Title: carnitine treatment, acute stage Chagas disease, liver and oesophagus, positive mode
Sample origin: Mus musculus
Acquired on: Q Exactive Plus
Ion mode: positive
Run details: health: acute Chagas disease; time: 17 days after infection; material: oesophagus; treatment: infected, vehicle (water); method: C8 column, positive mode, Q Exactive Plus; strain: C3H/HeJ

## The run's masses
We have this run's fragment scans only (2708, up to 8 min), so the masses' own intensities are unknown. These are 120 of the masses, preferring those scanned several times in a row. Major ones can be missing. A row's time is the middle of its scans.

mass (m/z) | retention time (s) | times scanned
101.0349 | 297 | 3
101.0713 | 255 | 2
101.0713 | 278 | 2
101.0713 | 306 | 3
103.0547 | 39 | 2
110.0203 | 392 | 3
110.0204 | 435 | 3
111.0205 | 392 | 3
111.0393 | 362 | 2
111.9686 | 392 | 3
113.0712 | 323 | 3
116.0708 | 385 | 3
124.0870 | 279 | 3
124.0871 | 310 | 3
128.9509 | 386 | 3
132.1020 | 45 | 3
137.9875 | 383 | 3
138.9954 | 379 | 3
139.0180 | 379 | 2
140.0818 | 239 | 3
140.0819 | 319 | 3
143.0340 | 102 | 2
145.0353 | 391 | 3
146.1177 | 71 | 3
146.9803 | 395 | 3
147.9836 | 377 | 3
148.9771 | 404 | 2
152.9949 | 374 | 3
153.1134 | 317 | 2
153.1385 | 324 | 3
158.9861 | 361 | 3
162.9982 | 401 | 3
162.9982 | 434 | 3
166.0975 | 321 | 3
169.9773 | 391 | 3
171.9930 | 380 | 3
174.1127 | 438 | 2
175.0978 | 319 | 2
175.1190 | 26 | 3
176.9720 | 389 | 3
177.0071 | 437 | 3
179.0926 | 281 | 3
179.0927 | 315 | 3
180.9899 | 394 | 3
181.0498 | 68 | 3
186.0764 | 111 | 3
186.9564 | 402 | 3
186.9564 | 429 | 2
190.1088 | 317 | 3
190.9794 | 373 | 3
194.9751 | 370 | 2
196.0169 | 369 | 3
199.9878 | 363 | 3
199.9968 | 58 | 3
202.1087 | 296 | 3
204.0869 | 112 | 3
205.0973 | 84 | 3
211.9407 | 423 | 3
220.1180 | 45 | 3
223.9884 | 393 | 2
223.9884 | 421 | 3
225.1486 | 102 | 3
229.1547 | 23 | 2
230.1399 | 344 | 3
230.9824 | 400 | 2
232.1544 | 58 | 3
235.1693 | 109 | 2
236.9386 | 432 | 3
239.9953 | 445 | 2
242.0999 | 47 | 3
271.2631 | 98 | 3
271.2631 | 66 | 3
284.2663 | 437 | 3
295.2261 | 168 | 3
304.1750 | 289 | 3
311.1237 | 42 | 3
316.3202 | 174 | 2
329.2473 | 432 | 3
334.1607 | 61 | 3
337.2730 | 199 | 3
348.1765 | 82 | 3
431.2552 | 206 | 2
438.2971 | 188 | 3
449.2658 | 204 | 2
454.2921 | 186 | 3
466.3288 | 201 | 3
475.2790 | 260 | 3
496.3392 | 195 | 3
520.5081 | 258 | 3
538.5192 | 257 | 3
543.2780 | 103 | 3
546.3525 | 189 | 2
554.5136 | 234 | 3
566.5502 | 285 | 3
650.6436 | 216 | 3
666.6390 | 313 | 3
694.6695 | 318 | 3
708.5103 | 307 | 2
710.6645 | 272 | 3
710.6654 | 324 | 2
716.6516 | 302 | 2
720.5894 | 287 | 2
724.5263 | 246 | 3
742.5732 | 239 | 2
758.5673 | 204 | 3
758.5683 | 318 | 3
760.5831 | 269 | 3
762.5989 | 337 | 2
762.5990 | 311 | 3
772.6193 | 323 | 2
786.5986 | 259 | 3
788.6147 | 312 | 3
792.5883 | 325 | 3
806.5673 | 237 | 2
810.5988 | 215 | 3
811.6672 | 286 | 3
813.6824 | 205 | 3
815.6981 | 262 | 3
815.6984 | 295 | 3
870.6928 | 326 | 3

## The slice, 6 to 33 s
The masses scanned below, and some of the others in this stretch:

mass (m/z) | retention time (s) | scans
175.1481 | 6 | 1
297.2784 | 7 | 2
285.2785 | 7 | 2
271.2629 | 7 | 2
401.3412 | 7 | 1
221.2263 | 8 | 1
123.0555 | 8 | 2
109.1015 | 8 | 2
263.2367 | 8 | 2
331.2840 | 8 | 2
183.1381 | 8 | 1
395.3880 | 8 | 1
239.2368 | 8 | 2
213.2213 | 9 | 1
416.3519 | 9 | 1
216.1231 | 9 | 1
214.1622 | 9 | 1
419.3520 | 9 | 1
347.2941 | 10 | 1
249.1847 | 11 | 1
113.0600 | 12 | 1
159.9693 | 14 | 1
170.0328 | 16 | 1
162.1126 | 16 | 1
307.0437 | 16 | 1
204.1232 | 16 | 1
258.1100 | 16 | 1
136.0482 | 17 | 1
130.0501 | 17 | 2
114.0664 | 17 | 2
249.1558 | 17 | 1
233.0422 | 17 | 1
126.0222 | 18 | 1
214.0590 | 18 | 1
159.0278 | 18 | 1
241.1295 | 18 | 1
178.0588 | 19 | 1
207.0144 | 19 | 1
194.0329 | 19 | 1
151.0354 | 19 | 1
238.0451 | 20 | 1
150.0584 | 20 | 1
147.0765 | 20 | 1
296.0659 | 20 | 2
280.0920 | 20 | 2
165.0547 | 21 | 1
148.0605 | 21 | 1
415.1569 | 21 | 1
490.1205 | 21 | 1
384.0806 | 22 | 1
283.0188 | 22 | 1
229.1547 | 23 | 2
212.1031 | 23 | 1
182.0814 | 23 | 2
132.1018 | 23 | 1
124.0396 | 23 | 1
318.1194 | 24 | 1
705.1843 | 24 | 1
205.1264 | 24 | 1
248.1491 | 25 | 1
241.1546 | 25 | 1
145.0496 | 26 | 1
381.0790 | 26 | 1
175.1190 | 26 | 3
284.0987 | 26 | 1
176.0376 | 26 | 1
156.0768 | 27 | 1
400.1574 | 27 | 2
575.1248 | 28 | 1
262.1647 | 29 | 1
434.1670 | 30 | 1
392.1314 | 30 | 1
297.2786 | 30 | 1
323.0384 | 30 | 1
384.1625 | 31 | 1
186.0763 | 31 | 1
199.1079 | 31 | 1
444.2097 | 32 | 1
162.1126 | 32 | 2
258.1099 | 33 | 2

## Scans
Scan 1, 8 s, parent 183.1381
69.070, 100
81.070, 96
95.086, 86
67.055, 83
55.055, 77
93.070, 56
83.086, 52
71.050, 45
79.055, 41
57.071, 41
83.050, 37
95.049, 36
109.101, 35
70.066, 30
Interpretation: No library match. Formula: undetermined. Small ions: 109.101 C8H13+, 95.086 C7H11+, 95.049 C6H7O+, 93.070 C7H9+, 83.086 C6H11+, 83.050 C5H7O+, 81.070 C6H9+, 79.055 C6H7+, 71.050 C4H7O+, 69.070 C5H9+, 67.055 C5H7+, 57.071 C4H9+, 55.055 C4H7+.

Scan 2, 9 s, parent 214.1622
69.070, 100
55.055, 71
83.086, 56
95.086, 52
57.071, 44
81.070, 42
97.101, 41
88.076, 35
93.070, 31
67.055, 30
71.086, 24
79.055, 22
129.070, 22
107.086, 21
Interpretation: Tentative composition C12H24NS+.
Peaks: 55.055 C4H7+ loss of C8H17NS; 57.071 C4H9+ loss of C8H15NS; 67.055 C5H7+ loss of C7H17NS; 69.070 C5H9+ loss of C7H15NS; 71.086 C5H11+ loss of C7H13NS; 79.055 C6H7+; 81.070 C6H9+ loss of C6H15NS; 83.086 C6H11+ loss of C6H13NS; 93.070 C7H9+; 95.086 C7H11+ loss of C5H13NS; 97.101 C7H13+ loss of C5H11NS; 107.086 C8H11+

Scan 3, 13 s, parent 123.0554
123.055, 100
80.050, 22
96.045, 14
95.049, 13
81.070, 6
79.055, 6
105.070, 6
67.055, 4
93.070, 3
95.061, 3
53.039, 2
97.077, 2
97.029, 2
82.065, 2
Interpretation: Tentatively Nicotinamide, NC(=O)c1cccnc1 or a related isomer (C6H6N2O, [M+H]+). Likely class: Pyridines and derivatives.
Peaks: 53.039 C4H5+ loss of C2H2N2O; 67.055 C5H7+ loss of CN2O; 80.050 C5H6N+ loss of HNCO; 95.061 C5H7N2+ loss of CO; 96.045 C5H6NO+ loss of HCN; 123.055 precursor
Structure candidates for C6H6N2O [M+H]+, most likely first: Nicotinamide, NC(=O)c1cccnc1, p=43%; other, p=57%

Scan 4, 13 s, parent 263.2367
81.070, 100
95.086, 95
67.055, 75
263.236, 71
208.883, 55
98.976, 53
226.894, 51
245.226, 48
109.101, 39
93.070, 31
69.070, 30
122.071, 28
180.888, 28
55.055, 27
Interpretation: The ion is C18H31O+. Likely class: Fatty Acyls.
Peaks: 55.055 C4H7+; 67.055 C5H7+ loss of C13H24O; 69.070 C5H9+ loss of C13H22O; 81.070 C6H9+ loss of C12H22O; 93.070 C7H9+ loss of C11H22O; 95.086 C7H11+ loss of C11H20O; 109.101 C8H13+ loss of C10H18O; 263.236 precursor

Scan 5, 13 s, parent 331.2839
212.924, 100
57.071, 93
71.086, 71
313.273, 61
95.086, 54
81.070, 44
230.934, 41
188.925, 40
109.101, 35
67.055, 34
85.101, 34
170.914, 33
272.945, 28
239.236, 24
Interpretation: The ion is C19H39O4+.
Peaks: 57.071 C4H9+; 67.055 C5H7+; 71.086 C5H11+; 81.070 C6H9+; 85.101 C6H13+; 95.086 C7H11+; 109.101 C8H13+; 313.273 C19H37O3+ loss of H2O

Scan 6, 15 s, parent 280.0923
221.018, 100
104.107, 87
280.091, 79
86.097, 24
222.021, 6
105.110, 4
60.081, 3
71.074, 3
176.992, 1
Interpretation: [M+Na]+ of Glycero-3-phosphocholine (C8H20NO6P); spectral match. C[N+](C)(C)CCOP(=O)([O-])OCC(O)CO.
Peaks: 60.081 C3H10N+ protonated trimethylamine; 86.097 C5H12N+ loss of C3H8NaO6P; 104.107 C5H14NO+ choline; 176.992 C3H7NaO5P+ loss of C5H13NO; 221.018 C5H11NaO6P+ from *CCOP(=O)([O-])OCC(O)CO; 280.091 precursor

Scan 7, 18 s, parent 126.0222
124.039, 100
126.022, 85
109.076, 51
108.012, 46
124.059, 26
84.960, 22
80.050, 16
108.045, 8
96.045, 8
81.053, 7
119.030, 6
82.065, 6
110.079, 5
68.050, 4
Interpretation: The ion is C2H8NO3S+. Some main peaks are unassigned, so the spectrum may be mixed.

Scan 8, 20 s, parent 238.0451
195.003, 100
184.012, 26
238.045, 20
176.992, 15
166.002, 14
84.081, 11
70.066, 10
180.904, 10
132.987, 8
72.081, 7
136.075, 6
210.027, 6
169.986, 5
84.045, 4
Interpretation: Likely glycerol-3-phosphoethanolamine, NCCOP(=O)(O)OCC(O)CO (C5H14NO6P, [M+Na]+). A better scan would help confirm this.
Peaks: 70.066 C4H8N+; 72.081 C4H10N+ loss of CH4NaO6P; 84.081 C5H10N+; 176.992 C3H7NaO5P+ loss of C2H7NO; 195.003 C3H9NaO6P+ loss of C2H5N; 238.045 precursor
Structure candidates for C5H14NO6P [M+Na]+, most likely first: glycerol-3-phosphoethanolamine, NCCOP(=O)(O)OCC(O)CO, p=78%; other, p=22%

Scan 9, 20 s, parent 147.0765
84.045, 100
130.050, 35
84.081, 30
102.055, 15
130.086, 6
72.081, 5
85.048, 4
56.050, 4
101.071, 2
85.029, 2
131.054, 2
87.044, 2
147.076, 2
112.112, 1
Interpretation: [M+H]+ of Glutamine (C5H10N2O3); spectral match. OC(=N)CCC(N)C(=O)O.
Peaks: 56.050 C3H6N+ loss of C2H5NO3; 84.045 C4H6NO+ loss of CH5NO2; 85.029 C4H5O2+ loss of CH6N2O; 101.071 C4H9N2O+ loss of CH2O2; 102.055 C4H8NO2+ loss of CH3NO; 130.050 C5H8NO3+ loss of NH3; 147.076 precursor

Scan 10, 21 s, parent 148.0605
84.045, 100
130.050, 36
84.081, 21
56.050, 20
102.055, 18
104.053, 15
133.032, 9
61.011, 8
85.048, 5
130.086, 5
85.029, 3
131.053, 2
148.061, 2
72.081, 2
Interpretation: [M+H]+ of C5H9NO4: glutamic acid, NC(CCC(=O)O)C(=O)O.
Peaks: 56.050 C3H6N+ loss of C2H4O4; 84.045 C4H6NO+ loss of CH2O2 + H2O; 102.055 C4H8NO2+ loss of CH2O2; 130.050 C5H8NO3+ loss of H2O; 148.061 precursor
Structure candidates for C5H9NO4 [M+H]+, most likely first: glutamic acid, NC(CCC(=O)O)C(=O)O, p=99%; other, p=1%

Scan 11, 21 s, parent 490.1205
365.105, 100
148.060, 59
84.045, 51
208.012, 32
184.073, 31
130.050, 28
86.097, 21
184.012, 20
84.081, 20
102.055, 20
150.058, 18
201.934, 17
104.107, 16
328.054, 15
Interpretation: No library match. Formula: undetermined. Small ions: 130.050 C5H8NO3+, 104.107 C5H14NO+, 102.055 C4H8NO2+, 86.097 C5H12N+, 84.081 C5H10N+, 84.045 C4H6NO+. Commonly read as 104.107 (choline), 84.081 (lysine or pipecolate immonium), 84.045 (glutamate or glutamine fragment), though other structures fit.

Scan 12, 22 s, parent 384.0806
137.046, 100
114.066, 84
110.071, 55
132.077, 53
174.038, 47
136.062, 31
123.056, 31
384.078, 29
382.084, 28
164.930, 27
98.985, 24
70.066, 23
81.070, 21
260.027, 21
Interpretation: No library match. Formula: undetermined. Small ions: 123.056 C6H7N2O+, 114.066 C4H8N3O+, 110.071 C5H8N3+, 81.070 C6H9+, 70.066 C4H8N+. Commonly read as 110.071 (histidine immonium), 70.066 (proline immonium), though other structures fit.

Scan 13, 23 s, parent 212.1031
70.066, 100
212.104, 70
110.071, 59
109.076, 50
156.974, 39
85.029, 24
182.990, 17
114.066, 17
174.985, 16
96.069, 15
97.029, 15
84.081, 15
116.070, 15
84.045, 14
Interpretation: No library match. Formula candidates: C9H14N3O3+ 0.31. Small ions: 116.070 C5H10NO2+, 114.066 C4H8N3O+, 110.071 C5H8N3+, 109.076 C6H9N2+, 97.029 C5H5O2+, 85.029 C4H5O2+, 84.081 C5H10N+, 84.045 C4H6NO+, 70.066 C4H8N+. Commonly read as 110.071 (histidine immonium), 70.066 (proline immonium), though other structures fit.

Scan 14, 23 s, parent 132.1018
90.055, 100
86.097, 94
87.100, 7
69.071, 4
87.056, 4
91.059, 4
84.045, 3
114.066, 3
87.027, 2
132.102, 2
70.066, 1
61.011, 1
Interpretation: Likely formula C6H13NO2 ([M+H]+, ion C6H14NO2+). Likely class: Carboxylic acids and derivatives.
Peaks: 69.071 C5H9+ loss of CH5NO2; 86.097 C5H12N+ loss of CH2O2; 90.055 C3H8NO2+ loss of C3H6; 132.102 precursor
Structure candidates for C6H13NO2 [M+H]+, most likely first: 2-(propan-2-ylamino)propanoic acid, CC(C)NC(C)C(=O)O, p=5%; Leucine, CC(C)CC(N)C(=O)O, p=5%; other, p=90%

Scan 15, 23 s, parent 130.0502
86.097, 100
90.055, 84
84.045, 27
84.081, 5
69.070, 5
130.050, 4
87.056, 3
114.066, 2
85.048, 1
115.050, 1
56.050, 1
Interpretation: The ion is C5H8NO3+.
Peaks: 84.045 C4H6NO+ loss of CH2O2; 130.050 precursor

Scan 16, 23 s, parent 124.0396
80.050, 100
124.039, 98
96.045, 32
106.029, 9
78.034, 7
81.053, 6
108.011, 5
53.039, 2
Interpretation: The ion is C6H6NO2+. Likely class: Pyridines and derivatives.
Peaks: 78.034 C5H4N+ loss of CH2O2; 80.050 C5H6N+ loss of CO2; 96.045 C5H6NO+ loss of CO; 106.029 C6H4NO+ loss of H2O; 124.039 precursor

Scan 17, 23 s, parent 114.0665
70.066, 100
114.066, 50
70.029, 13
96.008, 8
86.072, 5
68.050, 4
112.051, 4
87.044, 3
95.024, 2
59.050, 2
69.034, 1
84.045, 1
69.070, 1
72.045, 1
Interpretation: Likely formula C4H7N3O ([M+H]+, ion C4H8N3O+).

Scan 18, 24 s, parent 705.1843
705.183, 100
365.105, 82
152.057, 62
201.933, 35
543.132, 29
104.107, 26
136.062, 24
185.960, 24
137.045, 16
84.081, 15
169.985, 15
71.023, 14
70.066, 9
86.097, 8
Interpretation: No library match. Formula: undetermined. Mass differences fit C6H10O5 to 543.132. Small ions: 104.107 C5H14NO+, 86.097 C5H12N+, 84.081 C5H10N+, 70.066 C4H8N+. Commonly read as 104.107 (choline), 84.081 (lysine or pipecolate immonium), though other structures fit.

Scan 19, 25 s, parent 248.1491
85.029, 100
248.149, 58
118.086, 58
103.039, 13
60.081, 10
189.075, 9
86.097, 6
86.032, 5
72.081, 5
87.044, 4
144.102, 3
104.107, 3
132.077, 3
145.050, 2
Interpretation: Lipid: CAR 4:0;O (C11H21NO5, [M+H]+).
Peaks: 60.081 C3H10N+ loss of C8H12O5; 72.081 C4H10N+ loss of C7H12O5; 85.029 C4H5O2+ loss of C7H17NO3; 86.097 C5H12N+ loss of C6H10O5; 103.039 C4H7O3+ loss of C7H15NO2; 118.086 C5H12NO2+ loss of C6H10O3; 189.075 C8H13O5+ loss of C3H9N; 248.149 precursor

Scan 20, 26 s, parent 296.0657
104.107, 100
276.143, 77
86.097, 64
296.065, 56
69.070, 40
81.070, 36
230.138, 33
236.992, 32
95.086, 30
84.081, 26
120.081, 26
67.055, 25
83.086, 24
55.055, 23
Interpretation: Elutes with scan 6, and the two masses fit one molecule, C8H20NO6P, as [M+Na]+ there and [M+K]+ here. Likely Glycero-3-phosphocholine, C[N+](C)(C)CCOP(=O)([O-])OCC(O)CO (C8H20NO6P, [M+K]+). Another ion of the same compound would help confirm this.
Peaks: 55.055 C4H7+; 67.055 C5H7+; 69.070 C5H9+; 81.070 C6H9+; 83.086 C6H11+; 84.081 C5H10N+; 86.097 C5H12N+; 95.086 C7H11+; 104.107 C5H14NO+ choline; 120.081 C8H10N+; 236.992 C5H11KO6P+ from *CCOP(=O)([O-])OCC(O)CO; 296.065 precursor

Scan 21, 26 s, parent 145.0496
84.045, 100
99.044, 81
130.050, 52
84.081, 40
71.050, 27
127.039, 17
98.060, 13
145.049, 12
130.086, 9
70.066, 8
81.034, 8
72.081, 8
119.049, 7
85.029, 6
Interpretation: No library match. Formula: undetermined. Mass differences fit H2O to 127.039, CH2O2 to 99.044, C2H2O3 to 71.050. Small ions: 99.044 C5H7O2+, 85.029 C4H5O2+, 84.045 C4H6NO+, 81.034 C5H5O+, 71.050 C4H7O+. Commonly read as 84.045 (glutamate or glutamine fragment), though other structures fit.

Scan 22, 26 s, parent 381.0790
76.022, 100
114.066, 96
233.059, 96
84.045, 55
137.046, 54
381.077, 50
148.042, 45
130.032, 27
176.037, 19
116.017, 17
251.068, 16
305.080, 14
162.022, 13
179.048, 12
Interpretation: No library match. Formula candidates: C14H17N6O3S2+ 0.11. Small ions: 114.066 C4H8N3O+, 84.045 C4H6NO+. Commonly read as 84.045 (glutamate or glutamine fragment), though other structures fit.

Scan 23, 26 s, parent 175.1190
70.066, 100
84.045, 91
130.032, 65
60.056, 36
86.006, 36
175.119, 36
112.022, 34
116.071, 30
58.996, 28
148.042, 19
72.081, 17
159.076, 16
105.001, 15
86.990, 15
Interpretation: Tentatively Arginine, NC(N)=NCCCC(N)C(=O)O (C6H14N4O2, [M+H]+). Likely class: Carboxylic acids and derivatives.
Peaks: 70.066 C4H8N+ loss of C2H7N3O2; 72.081 C4H10N+ loss of C2H5N3O2; 84.045 C4H6NO+ loss of C2H9N3O; 116.071 C5H10NO2+ loss of CH5N3; 175.119 precursor
Structure candidates for C6H14N4O2 [M+H]+, most likely first: Arginine, NC(N)=NCCCC(N)C(=O)O, p=52%; other, p=48%

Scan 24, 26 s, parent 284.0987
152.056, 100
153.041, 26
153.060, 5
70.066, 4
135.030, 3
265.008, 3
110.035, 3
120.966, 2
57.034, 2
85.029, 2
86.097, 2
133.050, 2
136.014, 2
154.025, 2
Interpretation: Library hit: Guanosine; C10H13N5O5; [M+H]+; Nc1nc2c(ncn2C2OC(CO)C(O)C2O)c(=O)[nH]1. The spectrum does not separate it from 9-pentofuranosyl-9H-purin-6-amine 1-oxide (N=c1c2ncn(C3OC(CO)C(O)C3O)c2ncn1O). Belongs to Purine nucleosides.
Peaks: 57.034 C3H5O+; 110.035 C4H4N3O+ loss of C6H10N2O4; 152.056 C5H6N5O+ loss of C5H8O4; 153.041 C5H5N4O2+ loss of C5H9NO3

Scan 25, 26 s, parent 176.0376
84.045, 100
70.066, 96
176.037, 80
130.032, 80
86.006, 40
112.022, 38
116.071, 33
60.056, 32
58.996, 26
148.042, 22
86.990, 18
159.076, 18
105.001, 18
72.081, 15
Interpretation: The ion is C6H10NO3S+. Likely class: Carboxylic acids and derivatives.
Peaks: 58.996 C2H3S+ loss of C4H7NO3; 70.066 C4H8N+ loss of C2H2O3S; 72.081 C4H10N+ loss of C2O3S; 84.045 C4H6NO+ loss of C2H4O2S; 86.006 C3H4NS+ loss of C3H6O3; 86.990 C3H3OS+ loss of C3H7NO2; 105.001 C3H5O2S+ loss of C3H5NO; 112.022 C5H6NS+ loss of CH2O2 + H2O; 116.071 C5H10NO2+ loss of COS; 130.032 C5H8NOS+ loss of CH2O2; 148.042 C5H10NO2S+ loss of CO; 176.037 precursor

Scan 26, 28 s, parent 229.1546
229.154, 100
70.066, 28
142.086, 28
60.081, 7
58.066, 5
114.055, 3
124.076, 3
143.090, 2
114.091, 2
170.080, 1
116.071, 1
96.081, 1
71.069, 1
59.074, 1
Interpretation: Likely Tmap, CC(C(=O)N1CCCC1C(=O)[O-])[N+](C)(C)C (C11H21N2O3, [M]+). Likely class: Carboxylic acids and derivatives.
Peaks: 58.066 C3H8N+ loss of C8H13NO3; 60.081 C3H10N+ protonated trimethylamine; 70.066 C4H8N+ pyrrolinium (proline/pyrrolidine immonium); 96.081 C6H10N+ loss of C5H11NO3; 114.055 C5H8NO2+ loss of C6H13NO; 114.091 C6H12NO+ loss of C5H9NO2; 116.071 C5H10NO2+ loss of C6H11NO; 124.076 C7H10NO+ loss of C4H11NO2; 142.086 C7H12NO2+ loss of C4H9NO; 229.154 precursor
Structure candidates for C11H20N2O3 [M]+, most likely first: Tmap, CC(C(=O)N1CCCC1C(=O)[O-])[N+](C)(C)C, p=70%; other, p=30%

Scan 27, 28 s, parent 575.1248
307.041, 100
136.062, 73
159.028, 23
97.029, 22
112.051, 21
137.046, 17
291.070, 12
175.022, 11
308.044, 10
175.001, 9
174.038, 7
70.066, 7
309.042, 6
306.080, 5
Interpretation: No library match. Formula candidates: C16H29N6O13P2+ 0.31. Small ions: 112.051 C4H6N3O+, 97.029 C5H5O2+, 70.066 C4H8N+.

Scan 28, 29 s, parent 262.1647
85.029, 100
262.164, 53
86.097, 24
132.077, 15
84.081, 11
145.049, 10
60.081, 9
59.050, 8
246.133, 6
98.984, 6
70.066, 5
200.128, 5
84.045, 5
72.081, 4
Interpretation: CAR 5:0;O, C12H23NO5, [M+H]+; acylcarnitine by its class-specific fragments. The places of the oxygens and of any double bond are not determined.
Peaks: 59.050 C3H7O+; 60.081 C3H10N+; 70.066 C4H8N+ loss of C8H16O5; 72.081 C4H10N+ loss of C8H14O5; 84.045 C4H6NO+ loss of C8H18O4; 84.081 C5H10N+ loss of C7H14O5; 85.029 C4H5O2+ loss of C8H19NO3; 86.097 C5H12N+ loss of C7H12O5; 145.049 C6H9O4+ loss of C6H15NO; 200.128 C10H18NO3+ loss of C2H6O2; 246.133 C11H20NO5+ loss of CH4; 262.164 precursor

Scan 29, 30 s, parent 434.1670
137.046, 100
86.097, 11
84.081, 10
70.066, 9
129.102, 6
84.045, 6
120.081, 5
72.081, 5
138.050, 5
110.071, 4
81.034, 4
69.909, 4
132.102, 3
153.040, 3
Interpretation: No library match. Formula: undetermined. Small ions: 120.081 C8H10N+, 86.097 C5H12N+, 84.081 C5H10N+, 84.045 C4H6NO+, 70.066 C4H8N+.

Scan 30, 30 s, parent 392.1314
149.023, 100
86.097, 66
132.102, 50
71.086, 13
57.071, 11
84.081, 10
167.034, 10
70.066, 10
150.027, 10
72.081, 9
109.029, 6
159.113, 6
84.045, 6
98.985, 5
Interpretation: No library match. Formula: undetermined. Small ions: 109.029 C6H5O2+, 86.097 C5H12N+, 84.081 C5H10N+, 84.045 C4H6NO+, 72.081 C4H10N+, 71.086 C5H11+, 70.066 C4H8N+, 57.071 C4H9+. Commonly read as 86.097 (leucine or isoleucine immonium), though other structures fit.

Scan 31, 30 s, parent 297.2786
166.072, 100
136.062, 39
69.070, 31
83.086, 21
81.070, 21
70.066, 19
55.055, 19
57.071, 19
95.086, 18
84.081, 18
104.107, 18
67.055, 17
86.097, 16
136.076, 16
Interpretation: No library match. Formula: undetermined. Small ions: 95.086 C7H11+, 86.097 C5H12N+, 84.081 C5H10N+, 83.086 C6H11+, 81.070 C6H9+, 70.066 C4H8N+, 69.070 C5H9+, 67.055 C5H7+, 57.071 C4H9+, 55.055 C4H7+. Commonly read as 86.097 (leucine or isoleucine immonium), 84.081 (lysine or pipecolate immonium), 70.066 (proline immonium), though other structures fit.

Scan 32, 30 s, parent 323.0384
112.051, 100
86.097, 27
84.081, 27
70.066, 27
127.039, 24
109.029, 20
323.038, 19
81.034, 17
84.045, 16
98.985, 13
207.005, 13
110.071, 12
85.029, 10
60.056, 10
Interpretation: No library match. Formula candidates: C8H12N4O8P+ 0.44. Small ions: 112.051 C4H6N3O+, 110.071 C5H8N3+, 109.029 C6H5O2+, 86.097 C5H12N+, 85.029 C4H5O2+, 84.081 C5H10N+, 84.045 C4H6NO+, 81.034 C5H5O+, 70.066 C4H8N+. Commonly read as 86.097 (leucine or isoleucine immonium), 84.081 (lysine or pipecolate immonium), 84.045 (glutamate or glutamine fragment), though other structures fit.

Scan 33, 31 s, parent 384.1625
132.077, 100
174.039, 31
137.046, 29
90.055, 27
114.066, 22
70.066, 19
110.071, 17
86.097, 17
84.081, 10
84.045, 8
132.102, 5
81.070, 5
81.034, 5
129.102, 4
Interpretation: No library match. Formula: undetermined. Small ions: 114.066 C4H8N3O+, 110.071 C5H8N3+, 90.055 C3H8NO2+, 86.097 C5H12N+, 84.081 C5H10N+, 84.045 C4H6NO+, 70.066 C4H8N+. Commonly read as 110.071 (histidine immonium), 70.066 (proline immonium), though other structures fit.

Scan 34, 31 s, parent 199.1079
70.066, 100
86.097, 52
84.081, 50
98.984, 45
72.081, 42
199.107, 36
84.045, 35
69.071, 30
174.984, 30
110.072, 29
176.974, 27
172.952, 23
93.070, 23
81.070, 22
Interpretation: The ion is C9H15N2O3+.
Peaks: 69.071 C5H9+ loss of C4H6N2O3; 70.066 C4H8N+ loss of C5H7NO3; 72.081 C4H10N+ loss of C5H5NO3; 81.070 C6H9+ loss of C3H6N2O3; 84.045 C4H6NO+ loss of C5H9NO2; 84.081 C5H10N+ loss of C4H5NO3; 86.097 C5H12N+ loss of C4H3NO3; 93.070 C7H9+ loss of C2H6N2O3; 199.107 precursor

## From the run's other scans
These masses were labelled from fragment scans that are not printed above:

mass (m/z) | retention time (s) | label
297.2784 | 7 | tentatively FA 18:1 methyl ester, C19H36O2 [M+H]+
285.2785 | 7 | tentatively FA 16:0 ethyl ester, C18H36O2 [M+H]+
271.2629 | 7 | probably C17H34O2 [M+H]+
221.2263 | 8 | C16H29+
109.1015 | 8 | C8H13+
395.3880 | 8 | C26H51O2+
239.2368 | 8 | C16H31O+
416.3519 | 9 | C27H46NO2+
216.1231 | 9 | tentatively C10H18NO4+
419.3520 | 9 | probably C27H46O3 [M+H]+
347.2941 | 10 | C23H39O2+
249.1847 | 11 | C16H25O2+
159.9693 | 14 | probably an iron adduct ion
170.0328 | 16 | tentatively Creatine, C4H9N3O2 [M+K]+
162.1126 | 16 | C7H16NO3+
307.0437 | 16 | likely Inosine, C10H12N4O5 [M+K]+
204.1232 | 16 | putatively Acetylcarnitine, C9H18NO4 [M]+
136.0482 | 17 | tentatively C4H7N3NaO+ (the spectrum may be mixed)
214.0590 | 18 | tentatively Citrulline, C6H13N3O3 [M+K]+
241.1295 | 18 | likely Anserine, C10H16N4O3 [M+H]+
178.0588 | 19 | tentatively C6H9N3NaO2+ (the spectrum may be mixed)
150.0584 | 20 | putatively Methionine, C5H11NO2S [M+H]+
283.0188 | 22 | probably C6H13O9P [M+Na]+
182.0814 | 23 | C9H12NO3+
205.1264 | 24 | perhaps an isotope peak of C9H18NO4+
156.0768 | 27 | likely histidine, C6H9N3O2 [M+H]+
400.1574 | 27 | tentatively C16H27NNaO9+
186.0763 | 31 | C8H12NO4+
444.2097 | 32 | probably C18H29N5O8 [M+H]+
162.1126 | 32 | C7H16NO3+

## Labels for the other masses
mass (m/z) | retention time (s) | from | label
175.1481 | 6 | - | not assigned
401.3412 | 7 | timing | probably [M+H-H2O]+ of the molecule that gives 419.3520 (C27H46O3)
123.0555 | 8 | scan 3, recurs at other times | tentatively Nicotinamide or an isomer, C6H6N2O [M+H]+ (perhaps background, or a peak's tail)
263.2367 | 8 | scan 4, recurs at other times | C18H31O+ (perhaps background, or a peak's tail)
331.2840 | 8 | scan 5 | C19H39O4+
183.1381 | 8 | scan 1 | not assigned
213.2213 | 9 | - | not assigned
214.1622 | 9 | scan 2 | tentatively C12H24NS+
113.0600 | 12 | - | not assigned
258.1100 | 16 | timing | probably [M+H]+ of the molecule that gives 280.0920 (putatively Glycero-3-phosphocholine)
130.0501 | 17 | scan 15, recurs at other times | C5H8NO3+ (perhaps background, or a peak's tail)
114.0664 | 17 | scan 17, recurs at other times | probably C4H7N3O [M+H]+ (perhaps background, or a peak's tail)
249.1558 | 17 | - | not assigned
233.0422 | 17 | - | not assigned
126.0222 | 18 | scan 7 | probably C2H8NO3S+ (the spectrum may be mixed)
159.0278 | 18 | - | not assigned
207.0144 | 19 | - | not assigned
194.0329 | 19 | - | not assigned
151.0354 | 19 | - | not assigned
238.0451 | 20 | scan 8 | likely glycerol-3-phosphoethanolamine, C5H14NO6P [M+Na]+
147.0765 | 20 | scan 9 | putatively Glutamine, C5H10N2O3 [M+H]+
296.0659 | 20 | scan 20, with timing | probably [M+K]+ of the molecule that gives 280.0920 (putatively Glycero-3-phosphocholine)
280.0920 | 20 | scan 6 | putatively Glycero-3-phosphocholine, C8H20NO6P [M+Na]+
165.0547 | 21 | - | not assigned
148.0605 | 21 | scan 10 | glutamic acid, C5H9NO4 [M+H]+
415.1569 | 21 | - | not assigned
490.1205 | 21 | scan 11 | not assigned
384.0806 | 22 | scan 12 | not assigned
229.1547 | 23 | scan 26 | likely Tmap, C11H21N2O3 [M]+
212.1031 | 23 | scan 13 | not assigned
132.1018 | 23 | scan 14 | probably C6H13NO2 [M+H]+
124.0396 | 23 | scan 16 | C6H6NO2+
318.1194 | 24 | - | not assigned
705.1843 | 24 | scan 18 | not assigned
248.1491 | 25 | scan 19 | CAR 4:0;O, C11H21NO5 [M+H]+
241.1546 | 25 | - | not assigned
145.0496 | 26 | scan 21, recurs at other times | not assigned (perhaps background, or a peak's tail)
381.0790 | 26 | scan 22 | not assigned
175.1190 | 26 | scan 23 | tentatively Arginine, C6H14N4O2 [M+H]+
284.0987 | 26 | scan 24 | putatively Guanosine or an isomer, C10H13N5O5 [M+H]+
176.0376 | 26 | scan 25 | C6H10NO3S+
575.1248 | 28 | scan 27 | not assigned
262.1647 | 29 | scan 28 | CAR 5:0;O, C12H23NO5 [M+H]+
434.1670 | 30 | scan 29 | not assigned
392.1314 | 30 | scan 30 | not assigned
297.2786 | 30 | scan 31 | not assigned
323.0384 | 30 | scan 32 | not assigned
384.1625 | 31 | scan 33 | not assigned
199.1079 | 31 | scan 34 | C9H15N2O3+
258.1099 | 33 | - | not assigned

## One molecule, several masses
- At 9 s, 2 masses probably come from one molecule, C27H46O3: 419.3520 [M+H]+ and 401.3412 [M+H-H2O]+.
- At 20 s, 3 masses probably come from one molecule, putatively Glycero-3-phosphocholine (C8H20NO6P): 280.0920 [M+Na]+, 258.1100 [M+H]+ and 296.0659 [M+K]+.